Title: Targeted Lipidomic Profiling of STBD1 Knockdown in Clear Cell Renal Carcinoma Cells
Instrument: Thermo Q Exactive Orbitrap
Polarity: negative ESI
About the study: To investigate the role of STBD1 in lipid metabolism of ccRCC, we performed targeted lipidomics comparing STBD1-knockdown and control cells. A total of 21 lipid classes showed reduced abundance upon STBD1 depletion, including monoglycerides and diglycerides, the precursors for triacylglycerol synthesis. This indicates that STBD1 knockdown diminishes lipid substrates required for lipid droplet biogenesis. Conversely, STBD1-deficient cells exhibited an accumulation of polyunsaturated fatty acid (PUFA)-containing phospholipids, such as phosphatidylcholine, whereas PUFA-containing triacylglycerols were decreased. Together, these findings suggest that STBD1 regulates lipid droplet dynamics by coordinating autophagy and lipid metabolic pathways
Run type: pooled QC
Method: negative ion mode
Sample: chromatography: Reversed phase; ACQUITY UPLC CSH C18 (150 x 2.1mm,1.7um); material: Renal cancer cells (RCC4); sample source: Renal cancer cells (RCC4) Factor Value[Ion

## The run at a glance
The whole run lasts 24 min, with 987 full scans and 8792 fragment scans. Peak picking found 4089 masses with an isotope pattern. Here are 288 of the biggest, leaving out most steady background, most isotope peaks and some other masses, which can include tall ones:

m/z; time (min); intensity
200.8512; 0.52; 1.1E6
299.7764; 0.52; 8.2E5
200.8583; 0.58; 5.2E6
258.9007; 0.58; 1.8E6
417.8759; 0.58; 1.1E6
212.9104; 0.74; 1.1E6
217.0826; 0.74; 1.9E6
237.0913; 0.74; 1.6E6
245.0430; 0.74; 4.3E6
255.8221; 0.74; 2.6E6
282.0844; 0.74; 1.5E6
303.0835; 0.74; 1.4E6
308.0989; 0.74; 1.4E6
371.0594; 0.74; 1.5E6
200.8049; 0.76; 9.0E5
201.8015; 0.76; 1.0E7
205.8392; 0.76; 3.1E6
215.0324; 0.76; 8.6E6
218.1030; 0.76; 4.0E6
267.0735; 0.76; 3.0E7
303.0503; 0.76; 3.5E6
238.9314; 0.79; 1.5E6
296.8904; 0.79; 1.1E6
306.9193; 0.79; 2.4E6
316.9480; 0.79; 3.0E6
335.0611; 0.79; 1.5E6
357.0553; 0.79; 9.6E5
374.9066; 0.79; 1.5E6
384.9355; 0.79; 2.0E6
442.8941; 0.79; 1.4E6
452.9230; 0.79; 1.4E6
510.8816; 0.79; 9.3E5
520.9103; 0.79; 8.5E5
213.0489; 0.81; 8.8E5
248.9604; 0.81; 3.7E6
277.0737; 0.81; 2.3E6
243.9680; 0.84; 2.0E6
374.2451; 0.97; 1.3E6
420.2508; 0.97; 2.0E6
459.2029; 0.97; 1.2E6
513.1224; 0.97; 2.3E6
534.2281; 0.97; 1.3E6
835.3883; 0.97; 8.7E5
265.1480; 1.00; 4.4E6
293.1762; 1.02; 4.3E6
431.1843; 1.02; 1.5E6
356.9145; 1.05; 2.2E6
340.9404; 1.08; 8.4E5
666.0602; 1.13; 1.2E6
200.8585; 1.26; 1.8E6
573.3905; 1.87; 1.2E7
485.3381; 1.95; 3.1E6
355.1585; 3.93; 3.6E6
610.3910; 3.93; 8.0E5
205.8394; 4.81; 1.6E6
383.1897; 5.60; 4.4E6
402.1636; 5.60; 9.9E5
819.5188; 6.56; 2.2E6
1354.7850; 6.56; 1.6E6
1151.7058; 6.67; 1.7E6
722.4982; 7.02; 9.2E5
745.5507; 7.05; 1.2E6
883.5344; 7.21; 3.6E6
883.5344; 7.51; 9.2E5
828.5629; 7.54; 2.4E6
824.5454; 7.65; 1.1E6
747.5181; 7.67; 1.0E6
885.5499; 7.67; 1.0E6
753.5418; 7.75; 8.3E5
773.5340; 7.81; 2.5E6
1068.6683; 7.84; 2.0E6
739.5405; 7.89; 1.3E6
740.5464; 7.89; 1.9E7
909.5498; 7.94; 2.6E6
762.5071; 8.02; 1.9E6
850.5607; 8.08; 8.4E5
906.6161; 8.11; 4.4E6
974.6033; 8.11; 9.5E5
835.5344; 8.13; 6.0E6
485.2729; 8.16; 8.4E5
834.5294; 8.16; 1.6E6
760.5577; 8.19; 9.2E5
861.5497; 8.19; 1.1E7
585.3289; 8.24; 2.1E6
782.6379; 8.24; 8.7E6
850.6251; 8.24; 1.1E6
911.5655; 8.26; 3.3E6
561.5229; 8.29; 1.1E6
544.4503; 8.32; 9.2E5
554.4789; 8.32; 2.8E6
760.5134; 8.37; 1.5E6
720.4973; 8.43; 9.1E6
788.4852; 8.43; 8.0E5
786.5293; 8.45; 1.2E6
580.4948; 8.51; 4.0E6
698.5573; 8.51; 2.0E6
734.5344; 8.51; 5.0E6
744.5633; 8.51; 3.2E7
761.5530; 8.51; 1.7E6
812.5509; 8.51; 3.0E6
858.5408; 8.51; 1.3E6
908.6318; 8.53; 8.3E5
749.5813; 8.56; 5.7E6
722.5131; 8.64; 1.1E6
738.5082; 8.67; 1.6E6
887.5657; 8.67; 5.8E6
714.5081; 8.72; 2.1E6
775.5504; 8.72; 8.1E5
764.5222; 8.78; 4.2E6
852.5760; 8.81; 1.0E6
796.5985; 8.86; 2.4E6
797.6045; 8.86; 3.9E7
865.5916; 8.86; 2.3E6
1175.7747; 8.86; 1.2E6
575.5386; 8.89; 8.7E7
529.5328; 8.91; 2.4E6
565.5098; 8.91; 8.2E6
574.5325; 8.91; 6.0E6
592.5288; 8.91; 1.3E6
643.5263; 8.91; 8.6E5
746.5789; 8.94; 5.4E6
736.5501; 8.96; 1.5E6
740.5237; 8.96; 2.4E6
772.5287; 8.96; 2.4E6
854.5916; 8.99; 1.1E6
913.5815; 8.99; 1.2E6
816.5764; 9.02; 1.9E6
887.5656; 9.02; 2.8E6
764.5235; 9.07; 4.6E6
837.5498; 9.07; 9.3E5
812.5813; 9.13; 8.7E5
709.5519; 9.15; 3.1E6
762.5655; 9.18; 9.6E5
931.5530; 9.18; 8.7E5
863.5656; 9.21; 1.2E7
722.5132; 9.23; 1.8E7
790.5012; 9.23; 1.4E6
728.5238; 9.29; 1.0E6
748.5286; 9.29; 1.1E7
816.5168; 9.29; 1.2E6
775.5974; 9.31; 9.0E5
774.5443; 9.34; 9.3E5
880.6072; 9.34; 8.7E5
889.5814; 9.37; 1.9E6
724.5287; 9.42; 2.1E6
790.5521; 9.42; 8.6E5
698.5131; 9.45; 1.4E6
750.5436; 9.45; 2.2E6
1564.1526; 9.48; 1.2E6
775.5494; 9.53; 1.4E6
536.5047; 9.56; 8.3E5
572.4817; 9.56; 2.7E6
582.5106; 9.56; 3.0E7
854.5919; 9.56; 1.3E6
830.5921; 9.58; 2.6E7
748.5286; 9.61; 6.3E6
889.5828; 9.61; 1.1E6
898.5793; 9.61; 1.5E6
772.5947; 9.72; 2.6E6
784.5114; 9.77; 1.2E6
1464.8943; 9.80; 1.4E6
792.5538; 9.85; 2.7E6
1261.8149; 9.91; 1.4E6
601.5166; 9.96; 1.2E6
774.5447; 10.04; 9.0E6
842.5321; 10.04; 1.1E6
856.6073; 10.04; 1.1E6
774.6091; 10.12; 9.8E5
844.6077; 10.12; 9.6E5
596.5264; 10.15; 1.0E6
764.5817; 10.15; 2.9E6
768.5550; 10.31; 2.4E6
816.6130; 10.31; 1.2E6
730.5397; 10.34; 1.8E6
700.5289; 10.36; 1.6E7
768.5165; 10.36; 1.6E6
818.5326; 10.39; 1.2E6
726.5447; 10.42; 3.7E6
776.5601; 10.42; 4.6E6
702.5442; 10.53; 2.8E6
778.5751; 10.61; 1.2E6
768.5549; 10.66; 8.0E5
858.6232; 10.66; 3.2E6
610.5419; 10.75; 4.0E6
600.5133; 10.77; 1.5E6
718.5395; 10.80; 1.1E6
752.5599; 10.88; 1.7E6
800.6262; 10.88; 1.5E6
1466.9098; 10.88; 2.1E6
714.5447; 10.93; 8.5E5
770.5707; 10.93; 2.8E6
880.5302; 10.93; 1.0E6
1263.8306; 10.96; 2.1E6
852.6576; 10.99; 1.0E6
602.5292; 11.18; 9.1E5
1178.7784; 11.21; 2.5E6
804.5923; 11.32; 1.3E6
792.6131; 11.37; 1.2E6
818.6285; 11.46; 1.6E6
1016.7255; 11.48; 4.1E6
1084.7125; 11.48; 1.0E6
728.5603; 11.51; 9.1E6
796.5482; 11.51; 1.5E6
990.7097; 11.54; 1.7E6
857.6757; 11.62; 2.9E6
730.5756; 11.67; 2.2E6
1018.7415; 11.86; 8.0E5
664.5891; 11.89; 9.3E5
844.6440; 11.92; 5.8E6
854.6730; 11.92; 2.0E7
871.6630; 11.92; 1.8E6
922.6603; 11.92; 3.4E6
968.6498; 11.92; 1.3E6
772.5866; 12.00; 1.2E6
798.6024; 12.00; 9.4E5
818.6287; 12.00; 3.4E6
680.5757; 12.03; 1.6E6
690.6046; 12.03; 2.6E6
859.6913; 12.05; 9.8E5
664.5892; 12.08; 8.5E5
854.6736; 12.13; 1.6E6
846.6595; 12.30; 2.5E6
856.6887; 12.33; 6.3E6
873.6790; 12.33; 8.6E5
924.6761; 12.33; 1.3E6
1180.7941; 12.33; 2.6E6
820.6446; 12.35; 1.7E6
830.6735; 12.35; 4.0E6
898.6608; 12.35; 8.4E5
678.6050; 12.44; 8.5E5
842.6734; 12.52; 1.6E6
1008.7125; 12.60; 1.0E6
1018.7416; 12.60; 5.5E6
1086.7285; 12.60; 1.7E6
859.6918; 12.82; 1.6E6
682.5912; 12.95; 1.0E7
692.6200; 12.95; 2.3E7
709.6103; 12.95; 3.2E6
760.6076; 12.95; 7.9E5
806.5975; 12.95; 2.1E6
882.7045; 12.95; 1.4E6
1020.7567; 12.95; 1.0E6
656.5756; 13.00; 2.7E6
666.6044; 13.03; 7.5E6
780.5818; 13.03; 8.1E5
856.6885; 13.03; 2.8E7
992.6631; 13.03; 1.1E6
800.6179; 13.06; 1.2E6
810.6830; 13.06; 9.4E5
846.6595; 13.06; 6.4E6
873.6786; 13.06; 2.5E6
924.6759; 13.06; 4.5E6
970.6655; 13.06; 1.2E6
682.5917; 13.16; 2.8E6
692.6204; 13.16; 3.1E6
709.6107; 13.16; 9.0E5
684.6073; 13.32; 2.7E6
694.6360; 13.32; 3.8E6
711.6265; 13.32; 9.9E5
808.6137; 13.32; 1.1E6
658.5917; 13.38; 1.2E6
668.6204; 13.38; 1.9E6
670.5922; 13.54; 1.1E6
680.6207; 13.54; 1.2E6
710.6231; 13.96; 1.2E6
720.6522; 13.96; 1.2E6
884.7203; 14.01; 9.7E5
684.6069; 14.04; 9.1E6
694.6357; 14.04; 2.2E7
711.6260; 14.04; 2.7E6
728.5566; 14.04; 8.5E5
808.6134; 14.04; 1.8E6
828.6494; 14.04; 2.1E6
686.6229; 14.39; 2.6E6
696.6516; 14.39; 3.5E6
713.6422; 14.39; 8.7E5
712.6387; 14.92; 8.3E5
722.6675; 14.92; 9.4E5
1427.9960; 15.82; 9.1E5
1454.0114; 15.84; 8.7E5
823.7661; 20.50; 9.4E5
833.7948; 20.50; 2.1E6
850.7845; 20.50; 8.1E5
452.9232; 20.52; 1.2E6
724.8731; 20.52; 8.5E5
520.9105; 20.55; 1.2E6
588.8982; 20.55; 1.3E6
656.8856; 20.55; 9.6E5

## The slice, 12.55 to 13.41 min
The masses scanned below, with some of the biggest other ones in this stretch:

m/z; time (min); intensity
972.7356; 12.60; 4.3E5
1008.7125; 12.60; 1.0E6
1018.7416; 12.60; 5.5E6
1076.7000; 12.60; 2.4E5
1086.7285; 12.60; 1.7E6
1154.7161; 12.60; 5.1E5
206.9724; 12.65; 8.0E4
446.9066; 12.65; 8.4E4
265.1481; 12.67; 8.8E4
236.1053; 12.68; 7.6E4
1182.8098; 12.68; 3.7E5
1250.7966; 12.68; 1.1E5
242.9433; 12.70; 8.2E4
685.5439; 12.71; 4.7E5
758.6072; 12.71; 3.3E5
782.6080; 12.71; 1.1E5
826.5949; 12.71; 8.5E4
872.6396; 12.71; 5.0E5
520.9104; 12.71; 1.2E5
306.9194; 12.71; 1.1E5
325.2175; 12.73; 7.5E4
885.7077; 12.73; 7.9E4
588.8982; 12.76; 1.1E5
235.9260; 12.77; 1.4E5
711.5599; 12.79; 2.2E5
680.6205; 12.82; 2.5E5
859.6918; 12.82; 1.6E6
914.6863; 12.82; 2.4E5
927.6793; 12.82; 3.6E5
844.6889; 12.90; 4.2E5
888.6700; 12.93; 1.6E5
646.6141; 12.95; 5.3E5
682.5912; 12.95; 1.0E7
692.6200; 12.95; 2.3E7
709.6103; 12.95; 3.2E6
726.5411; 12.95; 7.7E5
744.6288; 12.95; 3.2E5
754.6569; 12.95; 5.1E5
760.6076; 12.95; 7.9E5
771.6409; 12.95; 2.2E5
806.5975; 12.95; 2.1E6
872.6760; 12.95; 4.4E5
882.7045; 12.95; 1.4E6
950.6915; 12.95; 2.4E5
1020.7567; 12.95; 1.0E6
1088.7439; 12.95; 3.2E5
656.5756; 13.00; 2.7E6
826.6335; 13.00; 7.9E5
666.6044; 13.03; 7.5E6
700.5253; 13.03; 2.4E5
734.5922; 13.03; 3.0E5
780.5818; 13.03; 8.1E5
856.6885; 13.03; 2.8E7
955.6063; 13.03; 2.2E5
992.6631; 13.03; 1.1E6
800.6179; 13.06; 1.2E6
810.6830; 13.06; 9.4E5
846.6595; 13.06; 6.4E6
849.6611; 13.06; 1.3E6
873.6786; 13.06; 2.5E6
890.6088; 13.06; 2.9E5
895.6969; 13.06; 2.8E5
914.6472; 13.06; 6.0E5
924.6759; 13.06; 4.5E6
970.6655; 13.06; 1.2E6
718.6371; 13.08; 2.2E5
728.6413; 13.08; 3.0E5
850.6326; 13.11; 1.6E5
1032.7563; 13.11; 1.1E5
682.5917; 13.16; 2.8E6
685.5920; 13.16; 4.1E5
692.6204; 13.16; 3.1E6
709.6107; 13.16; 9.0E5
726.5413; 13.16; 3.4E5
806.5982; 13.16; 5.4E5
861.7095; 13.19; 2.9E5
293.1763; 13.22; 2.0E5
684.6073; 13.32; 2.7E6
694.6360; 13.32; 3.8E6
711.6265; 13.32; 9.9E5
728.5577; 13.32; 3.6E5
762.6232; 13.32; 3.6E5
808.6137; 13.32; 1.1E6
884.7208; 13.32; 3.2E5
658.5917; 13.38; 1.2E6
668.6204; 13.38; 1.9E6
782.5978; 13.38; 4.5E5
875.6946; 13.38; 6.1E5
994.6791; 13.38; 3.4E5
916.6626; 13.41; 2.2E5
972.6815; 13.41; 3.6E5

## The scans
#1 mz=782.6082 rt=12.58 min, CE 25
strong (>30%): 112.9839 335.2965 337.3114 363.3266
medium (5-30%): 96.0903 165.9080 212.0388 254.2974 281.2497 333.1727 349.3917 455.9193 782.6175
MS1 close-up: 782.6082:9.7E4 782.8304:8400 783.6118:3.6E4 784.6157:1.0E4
C45H85NO7P-; most likely C45H86NO7P as [M-H]-. No structure assigned. Estimated probability 0.93. Class: Glycerophospholipids.
Peaks:
  337.3114: C22H41O2-
  363.3266: C24H43O2-

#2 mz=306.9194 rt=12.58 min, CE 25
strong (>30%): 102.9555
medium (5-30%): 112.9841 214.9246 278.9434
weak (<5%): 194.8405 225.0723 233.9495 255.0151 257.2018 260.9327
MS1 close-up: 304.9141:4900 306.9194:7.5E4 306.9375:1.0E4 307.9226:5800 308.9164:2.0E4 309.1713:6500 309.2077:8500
Likely inorganic or metal-containing ion. Estimated probability 0.80.

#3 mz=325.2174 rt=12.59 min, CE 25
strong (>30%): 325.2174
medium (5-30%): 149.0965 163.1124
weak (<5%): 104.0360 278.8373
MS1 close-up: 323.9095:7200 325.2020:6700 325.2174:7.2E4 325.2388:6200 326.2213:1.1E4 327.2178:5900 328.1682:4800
Ion formula probably C22H29O2-. Estimated probability 0.88.
Peaks:
  149.0965: C10H13O- (C12H16O lost)
  163.1124: C11H15O- (C11H14O lost)
  325.2174: C22H29O2- (precursor)

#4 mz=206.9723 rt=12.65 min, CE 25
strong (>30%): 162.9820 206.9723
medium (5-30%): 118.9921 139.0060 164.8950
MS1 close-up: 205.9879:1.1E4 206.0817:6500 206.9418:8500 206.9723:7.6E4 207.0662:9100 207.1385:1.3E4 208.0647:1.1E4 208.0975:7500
Likely inorganic or metal-containing ion. Estimated probability 0.80.

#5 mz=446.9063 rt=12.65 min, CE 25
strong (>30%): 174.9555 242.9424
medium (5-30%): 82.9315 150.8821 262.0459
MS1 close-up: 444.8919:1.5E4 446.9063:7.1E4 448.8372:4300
Likely inorganic or metal-containing ion. Estimated probability 0.65.

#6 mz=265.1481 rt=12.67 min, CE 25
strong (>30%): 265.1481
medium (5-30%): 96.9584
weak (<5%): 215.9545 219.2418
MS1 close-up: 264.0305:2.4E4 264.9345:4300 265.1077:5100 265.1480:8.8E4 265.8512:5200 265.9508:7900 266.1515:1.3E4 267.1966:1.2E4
Ion formula probably C12H25O4S-.

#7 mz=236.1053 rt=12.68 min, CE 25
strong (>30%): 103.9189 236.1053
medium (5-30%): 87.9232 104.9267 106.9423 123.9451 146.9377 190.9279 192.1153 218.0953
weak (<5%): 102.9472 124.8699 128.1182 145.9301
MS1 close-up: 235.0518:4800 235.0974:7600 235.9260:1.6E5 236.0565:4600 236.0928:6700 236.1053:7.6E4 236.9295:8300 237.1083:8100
Likely inorganic or metal-containing ion. Estimated probability 0.80. The spectrum may be mixed.

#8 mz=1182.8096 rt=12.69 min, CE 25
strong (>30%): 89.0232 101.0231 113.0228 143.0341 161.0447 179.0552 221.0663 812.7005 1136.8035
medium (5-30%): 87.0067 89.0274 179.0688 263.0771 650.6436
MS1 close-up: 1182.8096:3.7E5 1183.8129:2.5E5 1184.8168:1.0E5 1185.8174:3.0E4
Ion formula C61H116NO20-; adduct and structure open. Estimated probability 0.93. Class: Sphingolipids.
Peaks:
  143.0341: C6H7O4-
  161.0447: C6H9O5-
  179.0552: C6H11O6-
  221.0663: C8H13O7-
  263.0771: C10H15O8-
  812.7005: C48H94NO8-
  1136.8035: C60H114NO18- (CH2O2 lost)

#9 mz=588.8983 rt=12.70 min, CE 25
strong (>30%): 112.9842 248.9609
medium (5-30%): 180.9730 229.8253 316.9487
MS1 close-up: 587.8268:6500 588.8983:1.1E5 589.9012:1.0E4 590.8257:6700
Likely inorganic or metal-containing ion. Estimated probability 0.80.

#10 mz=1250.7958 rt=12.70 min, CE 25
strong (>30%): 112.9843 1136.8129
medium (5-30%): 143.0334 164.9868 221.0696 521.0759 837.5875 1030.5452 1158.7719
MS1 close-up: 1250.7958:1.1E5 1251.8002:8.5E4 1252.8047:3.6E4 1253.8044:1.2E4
Ion formula probably C62H117NNaO22-. Another ion of the same compound would help confirm this.

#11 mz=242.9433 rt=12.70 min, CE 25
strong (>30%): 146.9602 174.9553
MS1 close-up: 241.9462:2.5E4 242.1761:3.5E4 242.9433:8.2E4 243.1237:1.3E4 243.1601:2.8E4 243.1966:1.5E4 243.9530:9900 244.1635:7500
Likely inorganic or metal-containing ion. A better scan would help confirm this. Estimated probability 0.78.

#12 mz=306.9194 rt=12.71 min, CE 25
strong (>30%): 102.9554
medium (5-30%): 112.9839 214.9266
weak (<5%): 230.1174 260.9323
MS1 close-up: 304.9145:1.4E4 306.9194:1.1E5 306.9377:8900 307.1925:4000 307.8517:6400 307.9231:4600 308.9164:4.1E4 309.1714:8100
Likely inorganic or metal-containing ion. Estimated probability 0.65.

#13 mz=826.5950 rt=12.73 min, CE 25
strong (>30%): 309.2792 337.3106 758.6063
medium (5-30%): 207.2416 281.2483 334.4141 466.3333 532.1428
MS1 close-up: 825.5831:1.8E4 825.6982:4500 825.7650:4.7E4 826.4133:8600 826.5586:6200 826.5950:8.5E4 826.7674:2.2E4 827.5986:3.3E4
A weak lead: PE O-38:1, C43H86NO7P, [M-H+HCOONa]-. Another ion of the same compound would help confirm this. Estimated probability 0.58.
Peaks:
  281.2483: C18H33O2-
  309.2792: C20H37O2-
  337.3106: C22H41O2-

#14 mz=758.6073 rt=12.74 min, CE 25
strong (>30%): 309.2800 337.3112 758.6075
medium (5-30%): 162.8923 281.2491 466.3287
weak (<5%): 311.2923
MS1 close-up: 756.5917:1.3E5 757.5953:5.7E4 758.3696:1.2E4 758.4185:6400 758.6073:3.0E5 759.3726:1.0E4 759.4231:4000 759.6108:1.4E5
Appears at about the same time as scan 13, and together they fit one molecule, C43H86NO7P, as [M-H+HCOONa]- there and [M-H]- here. So this ion is probably C43H85NO7P-.
Peaks:
  281.2491: C18H33O2-
  309.2800: C20H37O2-
  337.3112: C22H41O2-
  758.6075: C43H85NO7P- (precursor)

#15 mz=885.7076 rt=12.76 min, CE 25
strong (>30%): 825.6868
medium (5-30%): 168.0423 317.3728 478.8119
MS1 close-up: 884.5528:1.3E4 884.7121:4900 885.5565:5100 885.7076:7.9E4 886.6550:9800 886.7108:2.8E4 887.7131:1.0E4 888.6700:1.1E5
Ion formula probably C50H98N2O8P-. Estimated probability 0.88.
Peaks:
  168.0423: C4H11NO4P-
  825.6868: C48H94N2O6P- (C2H4O2 lost)

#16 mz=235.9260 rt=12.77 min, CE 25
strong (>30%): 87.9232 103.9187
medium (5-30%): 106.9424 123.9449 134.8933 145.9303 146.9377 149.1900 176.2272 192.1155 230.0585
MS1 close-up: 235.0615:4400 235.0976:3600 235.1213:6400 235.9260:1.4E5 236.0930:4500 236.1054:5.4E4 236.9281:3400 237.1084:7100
Likely inorganic or metal-containing ion. Estimated probability 0.80.

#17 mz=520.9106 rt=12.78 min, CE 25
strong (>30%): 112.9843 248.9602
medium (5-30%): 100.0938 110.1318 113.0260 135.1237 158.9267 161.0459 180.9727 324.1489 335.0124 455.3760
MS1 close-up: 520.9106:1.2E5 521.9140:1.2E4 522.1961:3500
Likely inorganic or metal-containing ion. Estimated probability 0.80.

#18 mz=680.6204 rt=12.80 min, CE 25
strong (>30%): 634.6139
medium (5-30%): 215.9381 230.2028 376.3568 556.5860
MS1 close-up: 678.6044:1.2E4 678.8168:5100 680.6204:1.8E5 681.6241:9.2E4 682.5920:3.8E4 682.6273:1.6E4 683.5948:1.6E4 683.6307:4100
Ion formula C42H82NO5-; adduct and structure open. Estimated probability 0.98. Class: Sphingolipids.
Peaks:
  634.6139: C41H80NO3- (CH2O2 lost)

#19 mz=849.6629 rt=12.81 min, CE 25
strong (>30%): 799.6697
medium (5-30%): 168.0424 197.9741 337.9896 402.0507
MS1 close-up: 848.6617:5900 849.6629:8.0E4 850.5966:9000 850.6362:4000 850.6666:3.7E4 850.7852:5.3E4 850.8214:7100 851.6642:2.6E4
A weak lead: SM 42:1;O2, C47H95N2O6P, [M+Cl]-. A better scan would help confirm this. Estimated probability 0.66.

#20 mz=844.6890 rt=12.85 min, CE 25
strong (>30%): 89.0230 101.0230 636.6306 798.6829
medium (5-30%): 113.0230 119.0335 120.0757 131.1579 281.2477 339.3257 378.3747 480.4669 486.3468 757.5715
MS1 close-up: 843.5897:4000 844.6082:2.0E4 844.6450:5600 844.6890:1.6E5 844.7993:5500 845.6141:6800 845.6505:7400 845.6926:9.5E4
Ion formula C48H94NO10-; adduct and structure open. Estimated probability 1.00. Class: Sphingolipids.
Peaks:
  281.2477: C18H33O2-
  339.3257: C22H43O2-
  378.3747: C25H48NO-
  636.6306: C41H82NO3-
  798.6829: C47H92NO8- (CH2O2 lost)

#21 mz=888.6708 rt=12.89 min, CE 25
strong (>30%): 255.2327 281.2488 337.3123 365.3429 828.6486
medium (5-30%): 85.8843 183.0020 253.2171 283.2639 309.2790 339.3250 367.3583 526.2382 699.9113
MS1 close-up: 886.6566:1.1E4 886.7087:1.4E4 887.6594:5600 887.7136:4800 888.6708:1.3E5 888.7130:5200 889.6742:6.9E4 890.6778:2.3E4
[M+HCOO]- of PC 40:1, C48H94NO8P (rule-based lipid annotation).
Peaks:
  253.2171: C16H29O2-
  255.2327: C16H31O2-
  281.2488: C18H33O2-
  283.2639: C18H35O2-
  309.2790: C20H37O2-
  365.3429: C24H45O2-
  367.3583: C24H47O2-
  828.6486: C47H91NO8P- (C2H4O2 lost)

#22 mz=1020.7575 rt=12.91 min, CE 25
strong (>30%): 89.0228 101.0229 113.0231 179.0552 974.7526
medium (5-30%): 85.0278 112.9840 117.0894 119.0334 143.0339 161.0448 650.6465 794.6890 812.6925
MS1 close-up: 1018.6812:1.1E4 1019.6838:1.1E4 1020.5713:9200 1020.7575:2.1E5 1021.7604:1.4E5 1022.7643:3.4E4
Ion formula C55H106NO15-; adduct and structure open. Estimated probability 0.98. Class: Sphingolipids.
Peaks:
  161.0448: C6H9O5-
  179.0552: C6H11O6-
  650.6465: C42H84NO3-
  794.6890: C48H92NO7-
  974.7526: C54H104NO13- (CH2O2 lost)

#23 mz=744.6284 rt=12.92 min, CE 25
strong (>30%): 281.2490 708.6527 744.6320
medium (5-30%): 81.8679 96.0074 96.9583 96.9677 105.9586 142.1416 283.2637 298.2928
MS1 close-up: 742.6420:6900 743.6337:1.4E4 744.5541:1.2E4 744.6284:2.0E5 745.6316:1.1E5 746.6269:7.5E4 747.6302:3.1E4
Neutral losses: HCl to 708.6527. Ranked ion formulas (unconfirmed): C44H87ClNO5-, score 0.26.

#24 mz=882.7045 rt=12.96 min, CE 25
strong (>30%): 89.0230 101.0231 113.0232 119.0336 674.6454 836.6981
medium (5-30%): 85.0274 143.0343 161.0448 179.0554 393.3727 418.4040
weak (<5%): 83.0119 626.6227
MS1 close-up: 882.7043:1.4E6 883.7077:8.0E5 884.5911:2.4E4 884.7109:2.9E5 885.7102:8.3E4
Ion formula C51H96NO10-; adduct and structure open. Estimated probability 1.00.
Peaks:
  143.0343: C6H7O4-
  161.0448: C6H9O5-
  179.0554: C6H11O6-
  393.3727: C26H49O2-
  626.6227: C43H80NO-
  674.6454: C44H84NO3-
  836.6981: C50H94NO8- (CH2O2 lost)

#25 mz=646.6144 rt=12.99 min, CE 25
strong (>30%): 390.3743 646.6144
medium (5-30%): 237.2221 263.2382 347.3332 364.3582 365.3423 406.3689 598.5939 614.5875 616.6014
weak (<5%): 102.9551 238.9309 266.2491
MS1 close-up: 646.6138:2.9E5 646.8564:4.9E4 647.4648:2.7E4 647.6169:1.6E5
Ion formula C42H80NO3-; adduct and structure open. Estimated probability 1.00. Class: Sphingolipids.
Peaks:
  237.2221: C16H29O-
  263.2382: C18H31O-
  266.2491: C17H32NO-
  364.3582: C24H46NO-
  365.3423: C24H45O2-
  390.3743: C26H48NO-
  406.3689: C26H48NO2-
  598.5939: C41H76NO- (CH4O2 lost)
  614.5875: C41H76NO2- (CH4O lost)
  646.6144: C42H80NO3- (precursor)

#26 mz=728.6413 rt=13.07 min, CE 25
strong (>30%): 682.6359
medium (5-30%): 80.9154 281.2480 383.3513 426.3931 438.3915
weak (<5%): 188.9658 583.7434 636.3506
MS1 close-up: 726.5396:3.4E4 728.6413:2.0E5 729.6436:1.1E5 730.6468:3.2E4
Ion formula C43H86NO7-; adduct and structure open. Estimated probability 1.00. Class: Sphingolipids.
Peaks:
  281.2480: C18H33O2-
  682.6359: C42H84NO5- (CH2O2 lost)

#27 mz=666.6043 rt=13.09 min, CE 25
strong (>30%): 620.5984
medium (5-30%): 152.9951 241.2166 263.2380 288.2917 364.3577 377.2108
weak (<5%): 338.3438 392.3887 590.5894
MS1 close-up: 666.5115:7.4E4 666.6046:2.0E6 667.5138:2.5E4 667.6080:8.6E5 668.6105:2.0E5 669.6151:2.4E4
Ion formula C41H80NO5-; adduct and structure open. Estimated probability 1.00.
Peaks:
  241.2166: C15H29O2-
  263.2380: C18H31O-
  288.2917: C17H38NO2-
  364.3577: C24H46NO-
  392.3887: C26H50NO-
  590.5894: C39H76NO2- (C2H4O3 lost)
  620.5984: C40H78NO3- (CH2O2 lost)

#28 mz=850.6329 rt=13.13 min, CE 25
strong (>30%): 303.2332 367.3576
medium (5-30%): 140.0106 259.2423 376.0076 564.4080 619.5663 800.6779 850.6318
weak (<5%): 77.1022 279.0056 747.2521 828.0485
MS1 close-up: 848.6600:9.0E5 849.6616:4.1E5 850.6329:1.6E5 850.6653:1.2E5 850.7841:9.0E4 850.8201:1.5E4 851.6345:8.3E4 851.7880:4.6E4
C49H89NO8P-; most likely C49H90NO8P as [M-H]-. No structure assigned. Estimated probability 0.97. Class: Glycerophospholipids.
Peaks:
  259.2423: C19H31-
  279.0056: C12H8O6P-
  303.2332: C20H31O2-
  367.3576: C24H47O2-
  619.5663: C40H75O4-
  850.6318: C49H89NO8P- (precursor)

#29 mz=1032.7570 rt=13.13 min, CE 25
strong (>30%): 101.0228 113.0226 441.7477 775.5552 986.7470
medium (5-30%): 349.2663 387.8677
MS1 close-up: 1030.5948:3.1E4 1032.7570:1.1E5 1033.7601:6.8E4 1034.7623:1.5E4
Ion formula probably C56H106NO15-. Some main peaks are unassigned, so the spectrum may be mixed.

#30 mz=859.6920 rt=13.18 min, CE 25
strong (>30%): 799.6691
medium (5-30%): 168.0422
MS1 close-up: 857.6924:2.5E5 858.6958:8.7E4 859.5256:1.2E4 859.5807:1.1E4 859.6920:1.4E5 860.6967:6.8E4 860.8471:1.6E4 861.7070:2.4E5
Level 3: SM 42:1;O2 | C47H95N2O6P | [M+HCOO]-.
Peaks:
  168.0422: C4H11NO4P-
  799.6691: C46H92N2O6P- (C2H4O2 lost)

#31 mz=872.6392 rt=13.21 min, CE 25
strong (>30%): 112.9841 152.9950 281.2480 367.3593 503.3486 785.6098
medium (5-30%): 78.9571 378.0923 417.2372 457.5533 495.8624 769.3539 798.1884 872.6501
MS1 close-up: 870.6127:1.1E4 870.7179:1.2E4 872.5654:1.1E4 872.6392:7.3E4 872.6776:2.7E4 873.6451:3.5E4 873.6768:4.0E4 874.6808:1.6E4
phosphatidylserine; PS 18:1_24:0; C48H92NO10P; [M-H]-.
Peaks:
  152.9950: C3H6O5P-
  281.2480: C18H33O2-

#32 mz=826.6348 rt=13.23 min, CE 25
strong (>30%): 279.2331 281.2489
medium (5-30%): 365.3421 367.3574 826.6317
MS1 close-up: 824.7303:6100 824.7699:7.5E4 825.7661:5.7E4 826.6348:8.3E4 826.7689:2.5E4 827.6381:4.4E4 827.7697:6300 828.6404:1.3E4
C47H89NO8P-; most likely C47H90NO8P as [M-H]-. No structure assigned. Estimated probability 0.98.
Peaks:
  279.2331: C18H31O2-
  281.2489: C18H33O2-
  365.3421: C24H45O2-
  367.3574: C24H47O2-
  826.6317: C47H89NO8P- (precursor)

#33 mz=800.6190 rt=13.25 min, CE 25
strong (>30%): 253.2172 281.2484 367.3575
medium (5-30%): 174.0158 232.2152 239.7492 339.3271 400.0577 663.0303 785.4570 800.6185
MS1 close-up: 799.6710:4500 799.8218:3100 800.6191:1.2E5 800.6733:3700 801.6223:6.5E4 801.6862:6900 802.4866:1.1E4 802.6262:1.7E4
C45H87NO8P-; most likely C45H88NO8P as [M-H]-. No structure assigned. Estimated probability 0.96. Class: Glycerophospholipids.
Peaks:
  253.2172: C16H29O2-
  281.2484: C18H33O2-
  339.3271: C22H43O2-
  367.3575: C24H47O2-
  800.6185: C45H87NO8P- (precursor)

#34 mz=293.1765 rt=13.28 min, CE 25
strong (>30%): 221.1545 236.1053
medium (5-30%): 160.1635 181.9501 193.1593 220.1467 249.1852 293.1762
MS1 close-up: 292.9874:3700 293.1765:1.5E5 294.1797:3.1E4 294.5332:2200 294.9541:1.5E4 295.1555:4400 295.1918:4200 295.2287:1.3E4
C17H25O4-; most likely C17H26O4 as [M-H]-. No structure assigned. Estimated probability 0.98.
Structure candidates for C17H26O4 [M-H]-, most likely first:
  36% CC(C)(C)C1=CC(O)(CCC(=O)O)C=C(C(C)(C)C)C1=O
  4% CCOC(=O)C1=CC(O)(C(C)(C)C)C(=O)C(C(C)(C)C)=C1
  4% (3,5-ditert-butyl-4-hydroxyphenyl) 3-hydroxypropanoate, CC(C)(C)c1cc(OC(=O)CCO)cc(C(C)(C)C)c1O
  56% other
Peaks:
  193.1593: C13H21O- (C4H4O3 lost)
  220.1467: C14H20O2-•
  221.1545: C14H21O2- (C3H4O2 lost)
  236.1053: C13H16O4-•
  249.1852: C16H25O2- (CO2 lost)
  293.1762: C17H25O4- (precursor)

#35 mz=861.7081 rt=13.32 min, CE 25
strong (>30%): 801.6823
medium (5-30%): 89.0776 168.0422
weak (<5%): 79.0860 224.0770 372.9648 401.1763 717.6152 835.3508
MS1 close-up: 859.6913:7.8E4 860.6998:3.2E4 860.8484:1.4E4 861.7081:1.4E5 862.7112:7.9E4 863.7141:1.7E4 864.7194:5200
Lipid: SM 42:0;O2 (C47H97N2O6P, [M+HCOO]-).
Peaks:
  168.0422: C4H11NO4P-
  717.6152: C42H86O6P- (C6H12N2O2 lost)

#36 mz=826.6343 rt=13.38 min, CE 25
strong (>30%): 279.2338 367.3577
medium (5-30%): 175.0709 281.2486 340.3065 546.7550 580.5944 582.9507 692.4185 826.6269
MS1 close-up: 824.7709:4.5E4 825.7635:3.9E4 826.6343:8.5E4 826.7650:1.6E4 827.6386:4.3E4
C47H89NO8P-; most likely C47H90NO8P as [M-H]-. No structure assigned. Estimated probability 0.95. Class: Glycerophospholipids.
Peaks:
  279.2338: C18H31O2-
  281.2486: C18H33O2-
  367.3577: C24H47O2-
  826.6269: C47H89NO8P- (precursor)

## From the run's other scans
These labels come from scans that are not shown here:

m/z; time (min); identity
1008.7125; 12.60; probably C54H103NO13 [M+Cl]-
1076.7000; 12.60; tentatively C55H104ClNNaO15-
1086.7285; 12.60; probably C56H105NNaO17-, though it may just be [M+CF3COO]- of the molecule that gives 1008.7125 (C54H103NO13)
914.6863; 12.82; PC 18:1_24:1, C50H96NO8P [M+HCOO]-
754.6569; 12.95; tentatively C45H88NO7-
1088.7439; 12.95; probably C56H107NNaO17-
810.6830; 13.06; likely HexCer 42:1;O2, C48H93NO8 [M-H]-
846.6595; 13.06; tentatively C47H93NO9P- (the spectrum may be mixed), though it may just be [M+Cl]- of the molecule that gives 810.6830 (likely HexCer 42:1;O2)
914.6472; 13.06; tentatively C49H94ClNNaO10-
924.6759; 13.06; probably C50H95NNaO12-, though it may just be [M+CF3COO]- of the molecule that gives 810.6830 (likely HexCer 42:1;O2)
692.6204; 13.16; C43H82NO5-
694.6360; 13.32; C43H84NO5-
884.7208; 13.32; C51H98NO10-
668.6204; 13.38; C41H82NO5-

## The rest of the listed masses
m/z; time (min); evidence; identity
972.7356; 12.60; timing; probably [M-H]- of the molecule that gives 1008.7125 (C54H103NO13)
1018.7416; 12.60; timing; probably [M+HCOO]- of the molecule that gives 1008.7125 (C54H103NO13)
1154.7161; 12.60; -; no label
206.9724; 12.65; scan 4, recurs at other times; probably an inorganic or metal-containing ion (perhaps background, or a peak's tail)
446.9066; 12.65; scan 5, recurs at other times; probably an inorganic or metal-containing ion (perhaps background, or a peak's tail)
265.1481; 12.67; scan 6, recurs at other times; tentatively C12H25O4S- (perhaps background, or a peak's tail)
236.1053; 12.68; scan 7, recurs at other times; probably an inorganic or metal-containing ion (perhaps background, or a peak's tail)
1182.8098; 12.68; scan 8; C61H116NO20-
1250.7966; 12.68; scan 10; tentatively C62H117NNaO22-
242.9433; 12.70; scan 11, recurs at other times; probably an inorganic or metal-containing ion (perhaps background, or a peak's tail)
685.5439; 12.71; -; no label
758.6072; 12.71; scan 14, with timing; probably [M-H]- of the molecule that gives 826.5949 (tentatively PE O-38:1)
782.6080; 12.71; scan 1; probably C45H86NO7P [M-H]-
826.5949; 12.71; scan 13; tentatively PE O-38:1, C43H86NO7P [M-H+HCOONa]-
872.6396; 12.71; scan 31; PS 18:1_24:0, C48H92NO10P [M-H]-
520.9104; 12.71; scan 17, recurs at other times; probably an inorganic or metal-containing ion (perhaps background, or a peak's tail)
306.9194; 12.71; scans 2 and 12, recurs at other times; probably an inorganic or metal-containing ion (perhaps background, or a peak's tail)
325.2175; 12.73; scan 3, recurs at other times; tentatively C22H29O2- (perhaps background, or a peak's tail)
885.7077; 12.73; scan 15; tentatively C50H98N2O8P-
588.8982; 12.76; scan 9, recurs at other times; probably an inorganic or metal-containing ion (perhaps background, or a peak's tail)
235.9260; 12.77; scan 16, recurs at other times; probably an inorganic or metal-containing ion (perhaps background, or a peak's tail)
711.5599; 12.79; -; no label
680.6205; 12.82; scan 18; C42H82NO5-
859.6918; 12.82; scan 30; SM 42:1;O2, C47H95N2O6P [M+HCOO]-
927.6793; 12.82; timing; probably [M+HCOO+HCOONa]- of the molecule that gives 859.6918 (SM 42:1;O2)
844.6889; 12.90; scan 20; C48H94NO10-
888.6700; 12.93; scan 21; PC 40:1, C48H94NO8P [M+HCOO]-
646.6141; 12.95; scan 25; C42H80NO3-, which with 692.6200, 682.5912, 709.6103 and 760.6076 fits [M-H]- of C42H81NO3
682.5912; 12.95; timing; probably [M+Cl]- of the molecule that gives 646.6141 (C42H81NO3)
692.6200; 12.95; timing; probably [M+HCOO]- of the molecule that gives 646.6141 (C42H81NO3)
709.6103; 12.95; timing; probably [M+NO3]- of the molecule that gives 646.6141 (C42H81NO3)
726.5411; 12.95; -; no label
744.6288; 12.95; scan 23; no label
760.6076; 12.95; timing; probably [M+CF3COO]- of the molecule that gives 646.6141 (C42H81NO3)
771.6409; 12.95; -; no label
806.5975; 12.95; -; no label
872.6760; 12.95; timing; probably [M+Cl]- of the molecule that gives 882.7045 (C50H95NO8)
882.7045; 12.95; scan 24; C51H96NO10-, which with 872.6760 and 950.6915 fits [M+HCOO]- of C50H95NO8
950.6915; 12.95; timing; probably [M+HCOO+HCOONa]- of the molecule that gives 882.7045 (C50H95NO8)
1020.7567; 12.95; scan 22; C55H106NO15-
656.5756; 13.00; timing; probably [M+Cl]- of the molecule that gives 666.6044 (C40H79NO3)
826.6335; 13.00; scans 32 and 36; probably C47H90NO8P [M-H]-
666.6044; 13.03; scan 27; C41H80NO5-, which with 656.5756 and 734.5922 fits [M+HCOO]- of C40H79NO3
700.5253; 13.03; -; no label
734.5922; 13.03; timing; probably [M+HCOO+HCOONa]- of the molecule that gives 666.6044 (C40H79NO3)
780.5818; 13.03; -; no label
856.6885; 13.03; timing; probably [M+HCOO]- of the molecule that gives 810.6830 (likely HexCer 42:1;O2)
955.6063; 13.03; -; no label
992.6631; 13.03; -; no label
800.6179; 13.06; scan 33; probably C45H88NO8P [M-H]-
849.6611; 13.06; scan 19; tentatively SM 42:1;O2, C47H95N2O6P [M+Cl]-
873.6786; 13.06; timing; probably [M+NO3]- of the molecule that gives 810.6830 (likely HexCer 42:1;O2)
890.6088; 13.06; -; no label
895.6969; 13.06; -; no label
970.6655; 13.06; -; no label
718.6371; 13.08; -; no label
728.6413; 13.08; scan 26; C43H86NO7-
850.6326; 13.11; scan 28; probably C49H90NO8P [M-H]-
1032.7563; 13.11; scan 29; tentatively C56H106NO15- (the spectrum may be mixed)
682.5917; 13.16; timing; probably [M+Cl]- of the molecule that gives 692.6204 (C42H81NO3)
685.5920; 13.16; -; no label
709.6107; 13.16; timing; probably [M+NO3]- of the molecule that gives 692.6204 (C42H81NO3)
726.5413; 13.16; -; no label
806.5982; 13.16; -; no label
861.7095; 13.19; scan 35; SM 42:0;O2, C47H97N2O6P [M+HCOO]-
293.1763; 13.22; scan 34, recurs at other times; probably C17H26O4 [M-H]- (perhaps background, or a peak's tail)
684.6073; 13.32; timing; probably [M+Cl]- of the molecule that gives 694.6360 (C42H83NO3)
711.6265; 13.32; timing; probably [M+NO3]- of the molecule that gives 694.6360 (C42H83NO3)
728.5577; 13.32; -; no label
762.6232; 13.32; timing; probably [M+HCOO+HCOONa]- of the molecule that gives 694.6360 (C42H83NO3)
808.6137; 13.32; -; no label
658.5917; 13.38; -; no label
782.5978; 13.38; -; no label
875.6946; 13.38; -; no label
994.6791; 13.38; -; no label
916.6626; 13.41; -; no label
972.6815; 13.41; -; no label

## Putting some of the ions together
- At 12.60 min, 3 masses probably come from one molecule, C54H103NO13: 1008.7125 [M+Cl]-, 972.7356 [M-H]- and 1018.7416 [M+HCOO]-.
- At 12.71 min, 2 masses probably come from one molecule, tentatively PE O-38:1 (C43H86NO7P): 826.5949 [M-H+HCOONa]- and 758.6072 [M-H]-.
- At 12.82 min, 2 masses probably come from one molecule, SM 42:1;O2 (C47H95N2O6P): 859.6918 [M+HCOO]- and 927.6793 [M+HCOO+HCOONa]-.
- At 12.95 min, 3 masses probably come from one molecule, C50H95NO8: 882.7045 [M+HCOO]-, 872.6760 [M+Cl]- and 950.6915 [M+HCOO+HCOONa]-.
- At 12.95 min, 5 masses probably come from one molecule, C42H81NO3: 646.6141 [M-H]-, 692.6200 [M+HCOO]-, 682.5912 [M+Cl]-, 709.6103 [M+NO3]- and 760.6076 [M+CF3COO]-.
- At 13.03 min, 3 masses probably come from one molecule, C40H79NO3: 666.6044 [M+HCOO]-, 656.5756 [M+Cl]- and 734.5922 [M+HCOO+HCOONa]-.
- At 13.06 min, 3 masses probably come from one molecule, likely HexCer 42:1;O2 (C48H93NO8): 810.6830 [M-H]-, 856.6885 [M+HCOO]- and 873.6786 [M+NO3]-.
- At 13.16 min, 3 masses probably come from one molecule, C42H81NO3: 692.6204 [M+HCOO]-, 682.5917 [M+Cl]- and 709.6107 [M+NO3]-.
- At 13.32 min, 4 masses probably come from one molecule, C42H83NO3: 694.6360 [M+HCOO]-, 684.6073 [M+Cl]-, 711.6265 [M+NO3]- and 762.6232 [M+HCOO+HCOONa]-.